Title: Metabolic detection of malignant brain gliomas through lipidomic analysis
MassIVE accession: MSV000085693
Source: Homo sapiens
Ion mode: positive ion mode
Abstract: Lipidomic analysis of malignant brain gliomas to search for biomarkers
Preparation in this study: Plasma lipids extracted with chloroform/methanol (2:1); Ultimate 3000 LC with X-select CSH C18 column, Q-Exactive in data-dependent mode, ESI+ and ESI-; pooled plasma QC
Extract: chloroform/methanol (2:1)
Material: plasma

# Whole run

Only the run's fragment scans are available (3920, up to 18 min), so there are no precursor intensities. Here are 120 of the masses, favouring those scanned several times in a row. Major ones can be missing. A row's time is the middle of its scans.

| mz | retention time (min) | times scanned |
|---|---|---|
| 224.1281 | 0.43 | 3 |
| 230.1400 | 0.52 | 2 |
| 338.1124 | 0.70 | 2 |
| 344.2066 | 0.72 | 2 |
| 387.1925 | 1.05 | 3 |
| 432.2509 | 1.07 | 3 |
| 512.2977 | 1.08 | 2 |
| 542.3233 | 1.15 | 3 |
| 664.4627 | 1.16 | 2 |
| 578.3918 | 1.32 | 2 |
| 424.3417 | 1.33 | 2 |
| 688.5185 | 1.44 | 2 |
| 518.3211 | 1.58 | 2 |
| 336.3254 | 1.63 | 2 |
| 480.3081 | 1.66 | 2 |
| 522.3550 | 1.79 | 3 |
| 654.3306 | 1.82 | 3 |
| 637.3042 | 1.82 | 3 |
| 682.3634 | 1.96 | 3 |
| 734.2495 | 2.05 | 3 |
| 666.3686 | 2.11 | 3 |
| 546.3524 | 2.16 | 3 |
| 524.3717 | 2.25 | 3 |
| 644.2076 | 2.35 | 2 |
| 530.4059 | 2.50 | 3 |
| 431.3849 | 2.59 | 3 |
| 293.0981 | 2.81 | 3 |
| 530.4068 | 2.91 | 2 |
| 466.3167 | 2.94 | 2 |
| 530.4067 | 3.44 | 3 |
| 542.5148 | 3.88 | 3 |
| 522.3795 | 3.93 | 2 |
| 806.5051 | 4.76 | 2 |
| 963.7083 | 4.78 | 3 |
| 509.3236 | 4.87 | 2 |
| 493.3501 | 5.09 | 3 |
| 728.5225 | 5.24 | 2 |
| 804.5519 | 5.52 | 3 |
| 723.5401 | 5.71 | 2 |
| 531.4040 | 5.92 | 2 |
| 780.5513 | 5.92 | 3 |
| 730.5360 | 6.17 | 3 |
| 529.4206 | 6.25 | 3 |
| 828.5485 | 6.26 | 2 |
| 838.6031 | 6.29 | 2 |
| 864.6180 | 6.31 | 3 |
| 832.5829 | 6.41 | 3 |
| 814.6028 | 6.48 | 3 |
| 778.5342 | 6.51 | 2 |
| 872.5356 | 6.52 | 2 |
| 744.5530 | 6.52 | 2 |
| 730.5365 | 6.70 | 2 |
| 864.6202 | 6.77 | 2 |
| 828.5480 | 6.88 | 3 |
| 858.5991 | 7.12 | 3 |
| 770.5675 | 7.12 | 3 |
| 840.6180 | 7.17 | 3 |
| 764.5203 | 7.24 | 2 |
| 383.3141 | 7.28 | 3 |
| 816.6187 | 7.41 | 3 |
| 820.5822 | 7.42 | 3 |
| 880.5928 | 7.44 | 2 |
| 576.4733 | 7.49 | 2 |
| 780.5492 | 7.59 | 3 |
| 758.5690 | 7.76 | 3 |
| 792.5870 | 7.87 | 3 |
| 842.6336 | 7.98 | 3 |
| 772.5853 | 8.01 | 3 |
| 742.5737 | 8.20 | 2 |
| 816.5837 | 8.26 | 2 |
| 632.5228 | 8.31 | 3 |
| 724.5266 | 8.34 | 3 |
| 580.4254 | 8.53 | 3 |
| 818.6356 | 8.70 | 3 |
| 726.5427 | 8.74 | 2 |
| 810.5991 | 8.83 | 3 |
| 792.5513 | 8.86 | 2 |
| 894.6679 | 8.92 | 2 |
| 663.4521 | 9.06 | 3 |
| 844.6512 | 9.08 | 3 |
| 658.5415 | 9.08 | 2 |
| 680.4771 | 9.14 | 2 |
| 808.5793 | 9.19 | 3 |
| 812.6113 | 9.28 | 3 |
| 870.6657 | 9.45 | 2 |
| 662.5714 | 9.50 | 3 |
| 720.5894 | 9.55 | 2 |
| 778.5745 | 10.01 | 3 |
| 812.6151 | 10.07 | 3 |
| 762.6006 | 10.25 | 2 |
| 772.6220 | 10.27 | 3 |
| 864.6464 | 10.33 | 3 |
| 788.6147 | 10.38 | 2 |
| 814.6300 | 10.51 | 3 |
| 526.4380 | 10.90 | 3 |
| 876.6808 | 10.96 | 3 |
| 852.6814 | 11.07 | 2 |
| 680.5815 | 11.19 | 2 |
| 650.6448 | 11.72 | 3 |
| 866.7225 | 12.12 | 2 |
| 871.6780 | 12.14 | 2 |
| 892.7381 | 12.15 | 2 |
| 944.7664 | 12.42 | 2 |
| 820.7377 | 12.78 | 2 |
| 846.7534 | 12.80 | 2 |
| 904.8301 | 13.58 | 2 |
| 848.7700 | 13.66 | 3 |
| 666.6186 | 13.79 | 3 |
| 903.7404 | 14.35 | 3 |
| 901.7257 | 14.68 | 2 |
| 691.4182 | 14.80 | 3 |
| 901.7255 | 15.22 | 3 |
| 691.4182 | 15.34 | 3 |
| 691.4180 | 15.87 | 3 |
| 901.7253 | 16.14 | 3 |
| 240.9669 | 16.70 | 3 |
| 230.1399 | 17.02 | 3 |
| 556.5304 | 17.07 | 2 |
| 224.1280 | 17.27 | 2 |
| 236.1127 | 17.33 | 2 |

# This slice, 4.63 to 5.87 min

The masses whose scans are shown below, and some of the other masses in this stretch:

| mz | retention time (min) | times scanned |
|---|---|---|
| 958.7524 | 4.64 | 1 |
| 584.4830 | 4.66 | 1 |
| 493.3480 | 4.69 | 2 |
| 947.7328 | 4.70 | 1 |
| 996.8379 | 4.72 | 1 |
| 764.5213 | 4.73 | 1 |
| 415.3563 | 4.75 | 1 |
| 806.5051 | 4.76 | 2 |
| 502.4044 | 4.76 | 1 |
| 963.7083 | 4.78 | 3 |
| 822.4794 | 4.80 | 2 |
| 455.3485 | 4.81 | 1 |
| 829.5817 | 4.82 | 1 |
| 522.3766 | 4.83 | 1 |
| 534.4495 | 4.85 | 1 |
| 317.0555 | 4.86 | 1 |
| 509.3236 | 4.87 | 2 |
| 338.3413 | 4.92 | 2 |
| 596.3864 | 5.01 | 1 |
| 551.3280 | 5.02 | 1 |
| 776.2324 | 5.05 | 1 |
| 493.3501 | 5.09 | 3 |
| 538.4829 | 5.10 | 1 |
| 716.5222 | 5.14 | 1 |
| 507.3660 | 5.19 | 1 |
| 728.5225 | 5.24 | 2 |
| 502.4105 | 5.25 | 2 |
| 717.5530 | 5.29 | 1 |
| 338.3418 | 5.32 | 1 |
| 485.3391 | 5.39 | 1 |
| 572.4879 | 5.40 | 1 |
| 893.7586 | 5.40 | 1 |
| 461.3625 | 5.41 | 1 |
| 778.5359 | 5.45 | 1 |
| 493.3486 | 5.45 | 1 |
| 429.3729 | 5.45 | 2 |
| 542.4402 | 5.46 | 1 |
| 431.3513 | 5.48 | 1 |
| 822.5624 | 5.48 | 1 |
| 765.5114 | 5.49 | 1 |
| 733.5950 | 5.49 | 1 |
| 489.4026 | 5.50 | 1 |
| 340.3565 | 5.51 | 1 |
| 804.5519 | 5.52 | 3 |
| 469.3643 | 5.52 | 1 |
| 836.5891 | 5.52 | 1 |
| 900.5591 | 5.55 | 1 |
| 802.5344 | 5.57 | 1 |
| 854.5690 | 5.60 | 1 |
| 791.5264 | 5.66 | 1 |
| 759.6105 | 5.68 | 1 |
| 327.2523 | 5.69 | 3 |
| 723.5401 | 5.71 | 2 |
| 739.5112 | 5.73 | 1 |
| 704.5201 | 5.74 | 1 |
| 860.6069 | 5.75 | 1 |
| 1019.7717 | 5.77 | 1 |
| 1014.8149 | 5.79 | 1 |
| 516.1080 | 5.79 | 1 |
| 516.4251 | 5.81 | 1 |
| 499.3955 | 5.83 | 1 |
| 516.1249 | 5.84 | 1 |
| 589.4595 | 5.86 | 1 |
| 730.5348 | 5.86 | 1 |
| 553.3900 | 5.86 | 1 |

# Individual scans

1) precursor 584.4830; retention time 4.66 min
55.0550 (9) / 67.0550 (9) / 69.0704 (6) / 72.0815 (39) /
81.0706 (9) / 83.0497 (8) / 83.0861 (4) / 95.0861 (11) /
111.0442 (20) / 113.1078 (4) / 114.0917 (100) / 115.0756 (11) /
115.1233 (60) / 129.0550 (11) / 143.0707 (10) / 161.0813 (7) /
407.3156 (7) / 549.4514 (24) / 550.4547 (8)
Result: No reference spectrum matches. No formula scored well. Losses from the precursor: H2O + NH3 to 549.4514. Low-mass fragments fit 115.1233 C6H15N2+, 95.0861 C7H11+, 81.0706 C6H9+, 72.0815 C4H10N+, 69.0704 C5H9+, 67.0550 C5H7+, 55.0550 C4H7+.

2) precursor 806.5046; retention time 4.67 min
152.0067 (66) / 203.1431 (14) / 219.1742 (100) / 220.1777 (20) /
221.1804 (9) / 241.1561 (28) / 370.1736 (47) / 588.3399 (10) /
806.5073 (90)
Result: Tentatively Irganox 3114, CC(C)(C)c1cc(Cn2c(=O)n(Cc3cc(C(C)(C)C)c(O)c(C(C)(C)C)c3)c(=O)n(Cc3cc(C(C)(C)C)c(O)c(C(C)(C)C)c3)c2=O)cc(C(C)(C)C)c1O (C48H69N3O6, [M+Na]+). Likely class: Benzene and substituted derivatives.
Assigned peaks:
152.0067: C3H3N3NaO3+
203.1431: C14H19O+
370.1736: C18H25N3NaO4+
588.3399: C33H47N3NaO5+
806.5073: C48H69N3NaO6+ precursor
Possible structures for C48H69N3O6 [M+Na]+ (probability):
Irganox 3114, CC(C)(C)c1cc(Cn2c(=O)n(Cc3cc(C(C)(C)C)c(O)c(C(C)(C)C)c3)c(=O)n(Cc3cc(C(C)(C)C)c(O)c(C(C)(C)C)c3)c2=O)cc(C(C)(C)C)c1O (0.69)
not listed (0.31)

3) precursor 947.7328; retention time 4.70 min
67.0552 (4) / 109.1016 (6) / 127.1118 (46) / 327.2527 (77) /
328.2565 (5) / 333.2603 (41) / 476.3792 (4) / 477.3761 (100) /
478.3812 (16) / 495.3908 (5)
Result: Tentative composition C58H100NaO8+. Another ion of the same compound would help confirm this.
Assigned peaks:
67.0552: C5H7+
109.1016: C8H13+
127.1118: C8H15O+
333.2603: C25H33+
477.3761: C33H49O2+
495.3908: C26H55O8+

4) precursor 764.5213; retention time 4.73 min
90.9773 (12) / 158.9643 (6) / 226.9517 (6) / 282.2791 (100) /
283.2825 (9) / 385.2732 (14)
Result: Tentative composition C43H75NO8P+. Likely class: Glycerophospholipids.
Assigned peaks:
282.2791: C18H36NO+

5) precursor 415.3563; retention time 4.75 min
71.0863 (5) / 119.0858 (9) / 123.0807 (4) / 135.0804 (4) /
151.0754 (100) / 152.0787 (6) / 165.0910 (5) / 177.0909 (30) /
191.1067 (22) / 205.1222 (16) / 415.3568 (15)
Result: Tentative composition C28H47O2+.
Assigned peaks:
71.0863: C5H11+
119.0858: C9H11+
123.0807: C8H11O+
135.0804: C9H11O+
151.0754: C9H11O2+
165.0910: C10H13O2+
177.0909: C11H13O2+
191.1067: C12H15O2+
205.1222: C13H17O2+
415.3568: C28H47O2+ precursor
Possible structures for C28H46O2 [M+H]+ (probability):
CC(C)=CCCC(C)CCCC(C)CCCC1(C)CCc2cc(O)c(C)c(C)c2O1 (0.28)
CC(C)=CCCC(C)CCCC(C)CCCC1(C)CCc2c(C)c(O)cc(C)c2O1 (0.13)
not listed (0.59)

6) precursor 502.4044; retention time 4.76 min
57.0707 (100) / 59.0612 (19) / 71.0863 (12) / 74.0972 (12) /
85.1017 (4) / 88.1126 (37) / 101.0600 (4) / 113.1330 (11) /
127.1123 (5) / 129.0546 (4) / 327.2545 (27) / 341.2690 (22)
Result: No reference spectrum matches. No formula scored well. Low-mass fragments fit 113.1330 C8H17+, 88.1126 C5H14N+, 74.0972 C4H12N+, 71.0863 C5H11+, 59.0612 C2H7N2+, 57.0707 C4H9+.

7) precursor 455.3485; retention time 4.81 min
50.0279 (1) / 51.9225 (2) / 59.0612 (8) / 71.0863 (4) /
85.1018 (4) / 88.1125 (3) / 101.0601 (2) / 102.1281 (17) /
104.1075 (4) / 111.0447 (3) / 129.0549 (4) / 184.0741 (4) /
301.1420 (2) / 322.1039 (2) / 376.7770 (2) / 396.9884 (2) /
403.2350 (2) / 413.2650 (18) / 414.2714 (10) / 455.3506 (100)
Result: The ion is C28H48NaO3+. Another ion of the same compound would help confirm this.

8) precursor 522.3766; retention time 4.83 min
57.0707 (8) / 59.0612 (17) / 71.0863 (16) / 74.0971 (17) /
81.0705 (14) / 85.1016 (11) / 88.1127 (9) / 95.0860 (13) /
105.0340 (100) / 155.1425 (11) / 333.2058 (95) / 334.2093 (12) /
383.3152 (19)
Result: Ion C30H52NO6+, likely [M+NH4]+ of C30H48O6; structure open.
Assigned peaks:
57.0707: C4H9+
71.0863: C5H11+
81.0705: C6H9+
85.1016: C6H13+
95.0860: C7H11+
105.0340: C7H5O+
155.1425: C10H19O+
333.2058: C20H29O4+
383.3152: C23H43O4+
Possible structures for C30H48O6 [M+NH4]+ (probability):
CCCCCCCCCC(=O)OCC(COC(=O)c1ccccc1)OC(=O)CCCCCCCCC (in silico) (0.07)
CCCCCCCCCC(=O)OCC(COC(=O)CCCCCCCCC)OC(=O)c1ccccc1 (in silico) (0.07)
not listed (0.86)

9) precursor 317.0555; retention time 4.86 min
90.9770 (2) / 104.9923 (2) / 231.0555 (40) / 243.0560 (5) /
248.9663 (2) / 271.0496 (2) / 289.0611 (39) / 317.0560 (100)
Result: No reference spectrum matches. Candidate ion formulas, none certain: C10H13N4O6S+ 0.32. Losses from the precursor: CO to 289.0611, C2H2O3 to 243.0560, C3H2O3 to 231.0555.

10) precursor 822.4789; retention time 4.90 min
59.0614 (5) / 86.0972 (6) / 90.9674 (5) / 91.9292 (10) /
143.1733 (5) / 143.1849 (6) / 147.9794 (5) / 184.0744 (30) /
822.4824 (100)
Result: This mass peaks at the same time as that of scan 2, and together they fit one molecule, C48H69N3O6, as [M+Na]+ there and [M+K]+ here. Going by this scan only: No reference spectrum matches. No formula scored well. Low-mass fragments fit 86.0972 C5H12N+, 59.0614 C2H7N2+.

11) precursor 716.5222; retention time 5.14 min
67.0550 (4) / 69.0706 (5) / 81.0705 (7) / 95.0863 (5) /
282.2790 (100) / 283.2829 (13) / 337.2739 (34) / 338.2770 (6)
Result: Tentative composition C39H75NO8P+. Likely class: Glycerophospholipids.
Assigned peaks:
67.0550: C5H7+
69.0706: C5H9+
81.0705: C6H9+
95.0863: C7H11+
282.2790: C18H36NO+
337.2739: C21H37O3+
Possible structures for C39H74NO8P [M+H]+ (probability):
CCCCCC=CCC=CCCCCCCCC(=O)OCC(O)COP(=O)(O)OCCNC(=O)CCCCCCCCCCCCCCC (0.17)
not listed (0.83)

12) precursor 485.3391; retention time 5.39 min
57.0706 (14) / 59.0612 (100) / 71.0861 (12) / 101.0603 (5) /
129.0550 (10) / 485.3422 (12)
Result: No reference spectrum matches. Candidate ion formulas, none certain: C26H49N2O4S+ 0.17. Low-mass fragments fit 71.0861 C5H11+, 59.0612 C2H7N2+, 57.0706 C4H9+.

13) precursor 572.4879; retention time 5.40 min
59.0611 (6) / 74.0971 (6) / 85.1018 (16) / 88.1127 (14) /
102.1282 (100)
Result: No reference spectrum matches. Candidate ion formulas, none certain: C33H66NO6+ 0.80. Low-mass fragments fit 102.1282 C6H16N+, 88.1127 C5H14N+, 85.1018 C6H13+, 74.0971 C4H12N+.

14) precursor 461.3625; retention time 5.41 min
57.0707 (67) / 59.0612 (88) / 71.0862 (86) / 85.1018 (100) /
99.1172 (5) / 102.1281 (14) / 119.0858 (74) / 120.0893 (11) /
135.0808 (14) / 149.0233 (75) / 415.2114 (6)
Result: Ion C29H49O4+, likely [M+H]+ of C29H48O4; structure open.
Assigned peaks:
57.0707: C4H9+
71.0862: C5H11+
85.1018: C6H13+
99.1172: C7H15+
119.0858: C9H11+
135.0808: C9H11O+
149.0233: C8H5O3+

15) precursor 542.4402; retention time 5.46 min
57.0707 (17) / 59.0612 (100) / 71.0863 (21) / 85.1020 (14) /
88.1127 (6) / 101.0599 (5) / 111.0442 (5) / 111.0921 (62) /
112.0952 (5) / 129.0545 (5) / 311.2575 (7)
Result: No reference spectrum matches. No formula scored well. Low-mass fragments fit 111.0921 C6H11N2+, 88.1127 C5H14N+, 85.1020 C6H13+, 71.0863 C5H11+, 59.0612 C2H7N2+, 57.0707 C4H9+.

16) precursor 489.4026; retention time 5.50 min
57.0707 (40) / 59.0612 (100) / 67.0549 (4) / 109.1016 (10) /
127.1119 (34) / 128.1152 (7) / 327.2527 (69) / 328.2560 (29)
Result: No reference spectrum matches. No formula scored well. Low-mass fragments fit 109.1016 C8H13+, 59.0612 C2H7N2+, 57.0707 C4H9+.

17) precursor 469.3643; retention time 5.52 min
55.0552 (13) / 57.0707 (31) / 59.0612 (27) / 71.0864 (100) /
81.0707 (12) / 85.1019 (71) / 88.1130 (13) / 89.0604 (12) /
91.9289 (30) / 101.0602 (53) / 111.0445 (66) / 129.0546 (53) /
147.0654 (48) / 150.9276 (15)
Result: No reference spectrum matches. Candidate ion formulas, none certain: C26H49N2O5+ 0.32. Low-mass fragments fit 89.0604 C4H9O2+, 88.1130 C5H14N+, 85.1019 C6H13+, 81.0707 C6H9+, 71.0864 C5H11+, 59.0612 C2H7N2+, 57.0707 C4H9+, 55.0552 C4H7+.

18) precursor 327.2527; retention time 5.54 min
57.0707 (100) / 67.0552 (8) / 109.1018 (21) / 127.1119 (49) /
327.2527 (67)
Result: Tentative composition C19H35O4+.
Assigned peaks:
57.0707: C4H9+
67.0552: C5H7+
109.1018: C8H13+
127.1119: C8H15O+
327.2527: C19H35O4+ precursor

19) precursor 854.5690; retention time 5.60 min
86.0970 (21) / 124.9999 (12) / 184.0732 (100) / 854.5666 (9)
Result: Fragments are those of a phosphatidylcholine. Mass fits PC 42:10, C50H80NO8P, as [M+H]+. Sum composition; the individual chains are not resolved.
Assigned peaks:
86.0970: C5H12N+
124.9999: C2H6O4P+
184.0732: C5H15NO4P+
854.5666: C50H81NO8P+ precursor

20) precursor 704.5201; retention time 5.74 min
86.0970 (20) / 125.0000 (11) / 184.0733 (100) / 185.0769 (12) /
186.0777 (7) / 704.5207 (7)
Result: [M+H]+ of PC 30:1, C38H74NO8P (rule-based lipid annotation). Sum composition; the individual chains are not resolved.
Assigned peaks:
86.0970: C5H12N+
125.0000: C2H6O4P+
184.0733: C5H15NO4P+
704.5207: C38H75NO8P+ precursor

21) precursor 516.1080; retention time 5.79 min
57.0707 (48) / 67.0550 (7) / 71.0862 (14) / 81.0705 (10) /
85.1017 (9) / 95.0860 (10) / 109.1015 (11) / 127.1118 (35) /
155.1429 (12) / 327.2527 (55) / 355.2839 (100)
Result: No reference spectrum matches. No formula scored well. Low-mass fragments fit 109.1015 C8H13+, 95.0860 C7H11+, 85.1017 C6H13+, 81.0705 C6H9+, 71.0862 C5H11+, 67.0550 C5H7+, 57.0707 C4H9+.

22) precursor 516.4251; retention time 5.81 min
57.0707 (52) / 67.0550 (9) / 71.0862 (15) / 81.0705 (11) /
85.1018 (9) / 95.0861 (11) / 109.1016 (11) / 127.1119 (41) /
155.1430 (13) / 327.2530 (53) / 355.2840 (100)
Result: Ion C29H58NO6+, likely [M+NH4]+ of C29H54O6; structure open. Likely class: Glycerolipids.
Assigned peaks:
57.0707: C4H9+
67.0550: C5H7+
71.0862: C5H11+
81.0705: C6H9+
85.1018: C6H13+
95.0861: C7H11+
109.1016: C8H13+
127.1119: C8H15O+
155.1430: C10H19O+
327.2530: C19H35O4+
355.2840: C21H39O4+

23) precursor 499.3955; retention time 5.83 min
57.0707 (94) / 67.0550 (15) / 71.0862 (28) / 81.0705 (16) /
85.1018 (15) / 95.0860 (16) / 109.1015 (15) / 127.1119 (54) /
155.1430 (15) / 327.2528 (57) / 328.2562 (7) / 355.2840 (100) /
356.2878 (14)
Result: Ion C29H55O6+, likely [M+H]+ of C29H54O6; structure open. Likely class: Glycerolipids.
Assigned peaks:
57.0707: C4H9+
67.0550: C5H7+
71.0862: C5H11+
81.0705: C6H9+
85.1018: C6H13+
95.0860: C7H11+
109.1015: C8H13+
127.1119: C8H15O+
155.1430: C10H19O+
327.2528: C19H35O4+
355.2840: C21H39O4+

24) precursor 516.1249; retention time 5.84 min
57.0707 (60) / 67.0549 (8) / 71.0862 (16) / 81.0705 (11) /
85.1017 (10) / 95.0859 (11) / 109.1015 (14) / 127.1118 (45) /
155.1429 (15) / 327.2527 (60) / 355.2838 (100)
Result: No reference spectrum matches. No formula scored well. Low-mass fragments fit 109.1015 C8H13+, 95.0859 C7H11+, 85.1017 C6H13+, 81.0705 C6H9+, 71.0862 C5H11+, 67.0549 C5H7+, 57.0707 C4H9+.

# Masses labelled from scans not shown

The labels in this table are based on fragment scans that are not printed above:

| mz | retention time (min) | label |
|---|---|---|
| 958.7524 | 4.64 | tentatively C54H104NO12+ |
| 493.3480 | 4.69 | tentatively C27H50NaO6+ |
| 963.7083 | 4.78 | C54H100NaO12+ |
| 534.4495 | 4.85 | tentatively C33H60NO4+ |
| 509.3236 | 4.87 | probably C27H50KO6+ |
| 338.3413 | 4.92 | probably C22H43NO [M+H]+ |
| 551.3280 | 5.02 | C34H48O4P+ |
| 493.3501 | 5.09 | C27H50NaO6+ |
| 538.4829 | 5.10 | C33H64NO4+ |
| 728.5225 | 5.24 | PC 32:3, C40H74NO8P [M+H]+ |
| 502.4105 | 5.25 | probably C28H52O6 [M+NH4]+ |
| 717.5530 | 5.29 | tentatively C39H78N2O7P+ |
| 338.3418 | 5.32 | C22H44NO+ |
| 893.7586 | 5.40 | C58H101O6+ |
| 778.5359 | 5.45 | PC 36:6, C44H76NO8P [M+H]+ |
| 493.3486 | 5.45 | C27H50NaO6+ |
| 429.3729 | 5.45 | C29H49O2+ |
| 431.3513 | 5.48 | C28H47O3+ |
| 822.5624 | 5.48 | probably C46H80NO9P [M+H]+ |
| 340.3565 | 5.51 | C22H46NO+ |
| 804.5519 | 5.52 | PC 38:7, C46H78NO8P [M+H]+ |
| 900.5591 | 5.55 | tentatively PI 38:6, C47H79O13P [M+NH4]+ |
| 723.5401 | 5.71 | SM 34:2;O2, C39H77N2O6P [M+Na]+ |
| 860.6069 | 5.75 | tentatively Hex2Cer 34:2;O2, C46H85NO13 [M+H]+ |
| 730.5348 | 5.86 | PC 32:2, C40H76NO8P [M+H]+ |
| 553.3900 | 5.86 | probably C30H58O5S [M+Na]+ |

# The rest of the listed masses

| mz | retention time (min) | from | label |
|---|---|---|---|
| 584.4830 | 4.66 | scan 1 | unknown |
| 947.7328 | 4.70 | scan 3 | tentatively C58H100NaO8+ |
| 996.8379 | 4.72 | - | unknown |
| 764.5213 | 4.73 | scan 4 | tentatively C43H75NO8P+ |
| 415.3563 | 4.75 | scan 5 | tentatively C28H47O2+ |
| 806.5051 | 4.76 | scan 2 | tentatively Irganox 3114, C48H69N3O6 [M+Na]+, usually a lab contaminant |
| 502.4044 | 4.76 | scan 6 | unknown |
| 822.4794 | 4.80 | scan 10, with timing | probably [M+K]+ of the molecule that gives 806.5051 (tentatively Irganox 3114), usually a lab contaminant |
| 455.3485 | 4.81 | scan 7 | probably C28H48NaO3+ |
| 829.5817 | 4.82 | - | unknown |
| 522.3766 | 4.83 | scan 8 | probably C30H48O6 [M+NH4]+ |
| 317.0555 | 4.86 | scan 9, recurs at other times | unknown (perhaps background, or a peak's tail) |
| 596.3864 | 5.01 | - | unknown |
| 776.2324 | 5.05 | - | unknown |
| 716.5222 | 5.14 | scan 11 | tentatively C39H75NO8P+ |
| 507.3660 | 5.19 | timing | probably [M+Na]+ of the molecule that gives 502.4105 (C28H52O6) |
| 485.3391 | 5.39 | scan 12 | unknown |
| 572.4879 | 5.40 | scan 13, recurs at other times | unknown (perhaps background, or a peak's tail) |
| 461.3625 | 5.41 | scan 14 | probably C29H48O4 [M+H]+ |
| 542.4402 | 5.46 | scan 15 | unknown |
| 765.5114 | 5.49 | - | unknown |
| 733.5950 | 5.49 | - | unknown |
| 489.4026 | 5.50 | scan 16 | unknown |
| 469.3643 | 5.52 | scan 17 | unknown |
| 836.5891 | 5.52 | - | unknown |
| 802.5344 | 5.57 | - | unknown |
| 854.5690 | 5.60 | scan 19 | PC 42:10, C50H80NO8P [M+H]+ |
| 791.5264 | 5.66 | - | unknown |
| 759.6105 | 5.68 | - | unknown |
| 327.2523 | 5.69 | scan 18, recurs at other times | tentatively C19H35O4+ (perhaps background, or a peak's tail) |
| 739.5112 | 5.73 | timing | probably [M+K]+ of the molecule that gives 723.5401 (SM 34:2;O2) |
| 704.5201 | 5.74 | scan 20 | PC 30:1, C38H74NO8P [M+H]+ |
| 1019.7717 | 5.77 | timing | probably [2M+Na]+ of the molecule that gives 499.3955 (C29H54O6) |
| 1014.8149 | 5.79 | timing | probably [2M+NH4]+ of the molecule that gives 499.3955 (C29H54O6) |
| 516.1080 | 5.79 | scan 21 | unknown |
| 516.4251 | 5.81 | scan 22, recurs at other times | probably C29H54O6 [M+NH4]+ (perhaps background, or a peak's tail) |
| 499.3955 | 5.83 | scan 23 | probably C29H54O6 [M+H]+ |
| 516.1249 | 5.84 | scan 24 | unknown |
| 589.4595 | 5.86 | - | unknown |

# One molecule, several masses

- At 4.76 min, 2 masses probably come from one molecule, tentatively Irganox 3114 (C48H69N3O6), usually a lab contaminant: 806.5051 [M+Na]+ and 822.4794 [M+K]+.
- At 5.25 min, 2 masses probably come from one molecule, C28H52O6: 502.4105 [M+NH4]+ and 507.3660 [M+Na]+.
- At 5.71 min, 2 masses probably come from one molecule, SM 34:2;O2 (C39H77N2O6P): 723.5401 [M+Na]+ and 739.5112 [M+K]+.
- At 5.83 min, 3 masses probably come from one molecule, C29H54O6: 499.3955 [M+H]+, 1019.7717 [2M+Na]+ and 1014.8149 [2M+NH4]+.